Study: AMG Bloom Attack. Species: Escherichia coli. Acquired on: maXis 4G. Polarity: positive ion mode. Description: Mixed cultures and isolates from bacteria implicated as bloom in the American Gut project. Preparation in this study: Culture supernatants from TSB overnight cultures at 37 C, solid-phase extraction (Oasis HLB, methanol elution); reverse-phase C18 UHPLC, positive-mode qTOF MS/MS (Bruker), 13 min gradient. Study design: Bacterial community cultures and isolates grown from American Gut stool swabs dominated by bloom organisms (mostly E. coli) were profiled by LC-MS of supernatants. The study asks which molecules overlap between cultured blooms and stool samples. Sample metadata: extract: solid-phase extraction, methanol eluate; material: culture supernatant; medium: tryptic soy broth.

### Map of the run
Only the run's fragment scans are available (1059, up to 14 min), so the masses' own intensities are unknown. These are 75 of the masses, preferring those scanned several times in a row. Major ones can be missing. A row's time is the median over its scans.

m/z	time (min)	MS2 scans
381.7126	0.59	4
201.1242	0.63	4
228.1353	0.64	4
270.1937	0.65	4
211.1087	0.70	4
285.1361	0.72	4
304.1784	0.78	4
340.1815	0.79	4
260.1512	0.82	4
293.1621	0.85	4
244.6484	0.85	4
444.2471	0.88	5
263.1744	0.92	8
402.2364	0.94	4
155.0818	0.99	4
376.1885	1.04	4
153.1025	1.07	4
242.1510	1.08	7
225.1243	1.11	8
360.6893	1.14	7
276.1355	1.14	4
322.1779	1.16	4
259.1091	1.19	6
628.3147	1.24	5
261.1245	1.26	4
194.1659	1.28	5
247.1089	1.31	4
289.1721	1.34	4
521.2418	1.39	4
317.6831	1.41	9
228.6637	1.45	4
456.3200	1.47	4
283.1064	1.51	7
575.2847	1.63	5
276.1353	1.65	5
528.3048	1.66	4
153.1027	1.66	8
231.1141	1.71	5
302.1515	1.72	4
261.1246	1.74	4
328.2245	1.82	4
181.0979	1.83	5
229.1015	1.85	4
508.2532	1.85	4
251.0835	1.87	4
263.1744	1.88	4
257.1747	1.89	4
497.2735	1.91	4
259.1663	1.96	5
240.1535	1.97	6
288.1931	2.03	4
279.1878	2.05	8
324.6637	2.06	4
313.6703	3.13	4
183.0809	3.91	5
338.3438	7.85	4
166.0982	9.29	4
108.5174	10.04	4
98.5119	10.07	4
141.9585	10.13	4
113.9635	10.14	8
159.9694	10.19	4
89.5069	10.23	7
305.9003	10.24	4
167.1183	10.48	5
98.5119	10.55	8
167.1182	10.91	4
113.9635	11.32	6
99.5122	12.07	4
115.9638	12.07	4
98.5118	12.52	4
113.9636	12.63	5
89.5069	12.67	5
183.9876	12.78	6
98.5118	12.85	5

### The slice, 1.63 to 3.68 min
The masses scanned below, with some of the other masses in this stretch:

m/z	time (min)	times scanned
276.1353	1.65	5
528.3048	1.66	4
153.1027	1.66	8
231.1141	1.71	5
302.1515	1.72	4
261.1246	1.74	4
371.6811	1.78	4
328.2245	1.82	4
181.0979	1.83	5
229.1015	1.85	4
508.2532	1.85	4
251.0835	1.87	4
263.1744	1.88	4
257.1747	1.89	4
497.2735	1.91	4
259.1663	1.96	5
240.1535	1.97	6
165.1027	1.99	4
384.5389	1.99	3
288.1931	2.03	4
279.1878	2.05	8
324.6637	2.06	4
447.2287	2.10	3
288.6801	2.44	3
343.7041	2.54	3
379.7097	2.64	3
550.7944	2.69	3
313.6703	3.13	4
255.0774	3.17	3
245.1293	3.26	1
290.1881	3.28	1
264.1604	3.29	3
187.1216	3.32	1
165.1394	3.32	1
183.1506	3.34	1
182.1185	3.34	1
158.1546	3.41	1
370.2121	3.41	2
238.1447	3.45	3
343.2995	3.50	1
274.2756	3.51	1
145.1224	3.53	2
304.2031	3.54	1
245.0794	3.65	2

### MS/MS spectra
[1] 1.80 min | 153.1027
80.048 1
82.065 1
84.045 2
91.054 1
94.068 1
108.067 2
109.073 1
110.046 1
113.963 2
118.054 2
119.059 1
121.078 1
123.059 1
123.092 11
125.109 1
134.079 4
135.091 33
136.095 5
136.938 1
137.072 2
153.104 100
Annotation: Tentative composition C8H13N2O+.
Annotated peaks:
153.104 C8H13N2O+ (precursor)
137.072 C7H9N2O+ (CH4 lost)
135.091 C8H11N2+ (H2O lost)
123.092 C7H11N2+ (CH2O lost)
84.045 C4H6NO+ (C4H7N lost)
80.048 C5H6N+ (C3H7NO lost)

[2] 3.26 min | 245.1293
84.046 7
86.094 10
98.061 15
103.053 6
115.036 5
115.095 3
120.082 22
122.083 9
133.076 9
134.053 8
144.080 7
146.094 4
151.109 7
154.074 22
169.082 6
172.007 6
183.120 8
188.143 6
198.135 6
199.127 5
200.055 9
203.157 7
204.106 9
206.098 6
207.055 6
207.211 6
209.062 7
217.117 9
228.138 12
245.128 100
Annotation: Tentative composition C14H17N2O2+.

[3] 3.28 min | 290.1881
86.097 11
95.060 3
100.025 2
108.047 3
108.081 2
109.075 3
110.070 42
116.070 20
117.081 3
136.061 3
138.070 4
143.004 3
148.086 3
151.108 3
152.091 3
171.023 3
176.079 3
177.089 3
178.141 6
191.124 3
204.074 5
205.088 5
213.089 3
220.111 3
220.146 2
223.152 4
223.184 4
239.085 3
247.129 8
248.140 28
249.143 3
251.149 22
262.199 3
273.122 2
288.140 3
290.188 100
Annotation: Tentative composition C16H24N3O2+. A better scan would help confirm this.
Annotated peaks:
290.188 C16H24N3O2+ (precursor)
248.140 C13H18N3O2+ (C3H6 lost)
204.074 C10H10N3O2+ (C6H14 lost)
148.086 C8H10N3+ (C8H14O2 lost)
116.070 C5H10NO2+ (C11H14N2 lost)
110.070 C5H8N3+ (C11H16O2 lost)
109.075 C6H9N2+ (C10H15NO2 lost)
108.081 C7H10N+ (C9H14N2O2 lost)
95.060 C5H7N2+ (C11H17NO2 lost)
86.097 C5H12N+

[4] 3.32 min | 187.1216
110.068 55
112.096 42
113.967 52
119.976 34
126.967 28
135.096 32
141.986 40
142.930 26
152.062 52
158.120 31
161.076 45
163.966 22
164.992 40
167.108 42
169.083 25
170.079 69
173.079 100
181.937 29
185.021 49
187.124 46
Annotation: Tentative composition C10H16N2Na+. This ion alone may not settle the call. Much of the strong signal is not assigned to this ion.

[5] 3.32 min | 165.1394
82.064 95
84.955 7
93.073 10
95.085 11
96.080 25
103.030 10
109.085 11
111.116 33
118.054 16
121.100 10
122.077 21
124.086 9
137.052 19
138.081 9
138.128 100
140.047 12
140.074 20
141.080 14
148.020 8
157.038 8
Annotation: C10H17N2+; most likely C10H16N2 as [M+H]+. No structure assigned. A better scan would help confirm this.
Annotated peaks:
138.128 C9H16N+ (HCN lost)
121.100 C9H13+ (CH4N2 lost)
111.116 C8H15+ (C2H2N2 lost)
96.080 C6H10N+ (C4H7N lost)
95.085 C7H11+ (C3H6N2 lost)
82.064 C5H8N+ (C5H9N lost)

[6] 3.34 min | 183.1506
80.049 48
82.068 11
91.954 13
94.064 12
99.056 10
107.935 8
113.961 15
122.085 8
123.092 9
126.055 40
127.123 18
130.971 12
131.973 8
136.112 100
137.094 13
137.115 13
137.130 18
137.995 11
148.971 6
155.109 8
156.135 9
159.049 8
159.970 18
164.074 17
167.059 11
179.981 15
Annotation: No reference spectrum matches. No formula scored well. Low-mass fragments fit 127.123 C7H15N2+, 123.092 C7H11N2+, 99.056 C4H7N2O+.

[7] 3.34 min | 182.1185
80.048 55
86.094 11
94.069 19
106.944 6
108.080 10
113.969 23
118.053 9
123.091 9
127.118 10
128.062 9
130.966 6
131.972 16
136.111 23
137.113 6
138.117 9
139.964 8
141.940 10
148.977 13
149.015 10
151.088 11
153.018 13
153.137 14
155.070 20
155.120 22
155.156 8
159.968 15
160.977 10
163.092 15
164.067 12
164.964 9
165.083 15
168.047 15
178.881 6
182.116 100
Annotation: Tentative composition C10H16NO2+.

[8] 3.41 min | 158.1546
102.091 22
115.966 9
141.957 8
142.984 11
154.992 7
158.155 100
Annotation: C9H20NO+; most likely C9H19NO as [M+H]+. No structure assigned.

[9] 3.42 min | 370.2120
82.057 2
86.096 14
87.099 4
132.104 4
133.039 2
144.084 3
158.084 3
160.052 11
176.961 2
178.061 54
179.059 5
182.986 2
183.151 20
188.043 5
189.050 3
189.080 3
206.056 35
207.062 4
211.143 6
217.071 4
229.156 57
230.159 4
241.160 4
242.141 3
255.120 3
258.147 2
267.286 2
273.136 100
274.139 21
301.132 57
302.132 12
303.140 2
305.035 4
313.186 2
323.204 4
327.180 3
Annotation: Tentative composition C21H28N3O3+. This ion alone may not settle the call.
Annotated peaks:
273.136 C19H17N2+
211.143 C11H19N2O2+ (C10H9NO lost)
206.056 C9H8N3O3+ (C12H20 lost)
188.043 C9H6N3O2+ (C12H22O lost)
179.059 C12H7N2+ (C9H21NO3 lost)
178.061 C8H8N3O2+ (C13H20O lost)
86.096 C5H12N+

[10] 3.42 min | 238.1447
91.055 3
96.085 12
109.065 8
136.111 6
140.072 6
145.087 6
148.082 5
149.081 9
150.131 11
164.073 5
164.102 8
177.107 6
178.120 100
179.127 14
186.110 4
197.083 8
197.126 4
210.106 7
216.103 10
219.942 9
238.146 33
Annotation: C13H20NO3+; most likely C13H19NO3 as [M+H]+. No structure assigned. A better scan would help confirm this.
Annotated peaks:
178.120 C11H16NO+ (C2H4O2 lost)
145.087 C7H13O3+ (C6H7N lost)
140.072 C7H10NO2+ (C6H10O lost)
136.111 C9H14N+ (C4H6O3 lost)
109.065 C7H9O+ (C6H11NO2 lost)

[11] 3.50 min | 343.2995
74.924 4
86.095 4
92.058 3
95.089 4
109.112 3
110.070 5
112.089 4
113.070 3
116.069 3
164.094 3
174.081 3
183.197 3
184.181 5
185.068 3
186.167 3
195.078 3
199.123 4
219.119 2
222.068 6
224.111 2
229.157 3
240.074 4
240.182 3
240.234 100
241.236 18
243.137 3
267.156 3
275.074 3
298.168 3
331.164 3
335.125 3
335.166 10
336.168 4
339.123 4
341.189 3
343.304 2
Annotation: Tentative composition C19H39N2O3+. A better scan would help confirm this.
Annotated peaks:
240.234 C15H30NO+ (C4H9NO2 lost)

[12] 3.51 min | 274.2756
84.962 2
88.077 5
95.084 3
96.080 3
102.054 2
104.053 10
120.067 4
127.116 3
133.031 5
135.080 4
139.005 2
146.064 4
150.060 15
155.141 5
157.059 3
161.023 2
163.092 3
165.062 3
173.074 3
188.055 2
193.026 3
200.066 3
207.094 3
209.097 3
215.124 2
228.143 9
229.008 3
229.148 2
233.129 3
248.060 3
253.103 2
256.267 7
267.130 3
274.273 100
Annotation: Tentative composition C16H36NO2+. A better scan would help confirm this.

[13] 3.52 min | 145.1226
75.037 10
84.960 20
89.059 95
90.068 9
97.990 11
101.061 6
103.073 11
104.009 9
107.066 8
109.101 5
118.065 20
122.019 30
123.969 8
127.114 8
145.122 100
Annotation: Ion formula C8H17O2+; adduct and structure open. A better scan would help confirm this.

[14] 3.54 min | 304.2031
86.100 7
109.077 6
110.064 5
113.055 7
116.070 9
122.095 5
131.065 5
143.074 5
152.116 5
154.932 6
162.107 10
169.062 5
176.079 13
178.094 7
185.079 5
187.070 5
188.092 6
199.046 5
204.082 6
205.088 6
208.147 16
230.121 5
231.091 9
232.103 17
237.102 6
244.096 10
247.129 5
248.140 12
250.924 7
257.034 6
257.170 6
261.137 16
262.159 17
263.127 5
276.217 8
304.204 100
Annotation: Tentative composition C17H26N3O2+. A better scan would help confirm this.

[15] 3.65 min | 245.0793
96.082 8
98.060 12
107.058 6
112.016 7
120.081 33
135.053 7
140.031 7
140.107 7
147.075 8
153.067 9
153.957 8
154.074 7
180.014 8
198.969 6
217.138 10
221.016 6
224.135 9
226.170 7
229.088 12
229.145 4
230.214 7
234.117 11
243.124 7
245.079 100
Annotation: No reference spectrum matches. No formula scored well. Low-mass fragments fit 96.082 C6H10N+.

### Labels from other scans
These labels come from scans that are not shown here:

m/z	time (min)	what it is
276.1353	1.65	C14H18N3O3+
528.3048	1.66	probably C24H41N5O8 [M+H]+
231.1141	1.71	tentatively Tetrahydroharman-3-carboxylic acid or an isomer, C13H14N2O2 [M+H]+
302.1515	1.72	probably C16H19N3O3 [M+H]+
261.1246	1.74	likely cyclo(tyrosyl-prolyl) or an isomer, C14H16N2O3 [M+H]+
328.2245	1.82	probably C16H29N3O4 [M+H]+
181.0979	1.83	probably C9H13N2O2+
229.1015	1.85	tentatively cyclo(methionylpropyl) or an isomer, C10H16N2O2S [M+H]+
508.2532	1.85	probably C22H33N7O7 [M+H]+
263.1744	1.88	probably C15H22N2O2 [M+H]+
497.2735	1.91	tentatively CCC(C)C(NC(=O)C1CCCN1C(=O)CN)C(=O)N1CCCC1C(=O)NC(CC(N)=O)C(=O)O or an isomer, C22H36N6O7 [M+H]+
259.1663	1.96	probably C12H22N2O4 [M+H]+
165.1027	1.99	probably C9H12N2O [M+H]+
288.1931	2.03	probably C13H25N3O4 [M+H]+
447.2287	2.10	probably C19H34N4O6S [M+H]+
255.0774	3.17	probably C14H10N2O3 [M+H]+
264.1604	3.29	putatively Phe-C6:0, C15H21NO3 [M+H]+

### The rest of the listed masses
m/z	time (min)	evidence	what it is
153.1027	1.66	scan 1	tentatively C8H13N2O+
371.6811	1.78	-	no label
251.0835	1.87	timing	probably [M+Na]+ of the molecule that gives 229.1015 (tentatively cyclo(methionylpropyl) or an isomer)
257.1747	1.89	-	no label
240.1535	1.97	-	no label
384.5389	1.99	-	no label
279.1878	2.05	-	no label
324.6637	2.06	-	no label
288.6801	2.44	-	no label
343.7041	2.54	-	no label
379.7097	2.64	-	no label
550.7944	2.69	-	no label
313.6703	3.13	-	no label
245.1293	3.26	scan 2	tentatively C14H17N2O2+
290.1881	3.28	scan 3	tentatively C16H24N3O2+
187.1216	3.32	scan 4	tentatively C10H16N2Na+ (the spectrum may be mixed)
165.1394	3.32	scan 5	probably C10H16N2 [M+H]+
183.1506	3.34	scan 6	no label
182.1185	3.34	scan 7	tentatively C10H16NO2+
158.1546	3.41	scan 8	probably C9H19NO [M+H]+
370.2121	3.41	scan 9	tentatively C21H28N3O3+
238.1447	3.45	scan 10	probably C13H19NO3 [M+H]+
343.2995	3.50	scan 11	tentatively C19H39N2O3+
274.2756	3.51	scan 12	tentatively C16H36NO2+
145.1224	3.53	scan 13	probably C8H17O2+
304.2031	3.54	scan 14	tentatively C17H26N3O2+
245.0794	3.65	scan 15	no label

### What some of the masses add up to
- At 1.85 min, 2 masses probably come from one molecule, tentatively cyclo(methionylpropyl) or an isomer (C10H16N2O2S): 229.1015 [M+H]+ and 251.0835 [M+Na]+.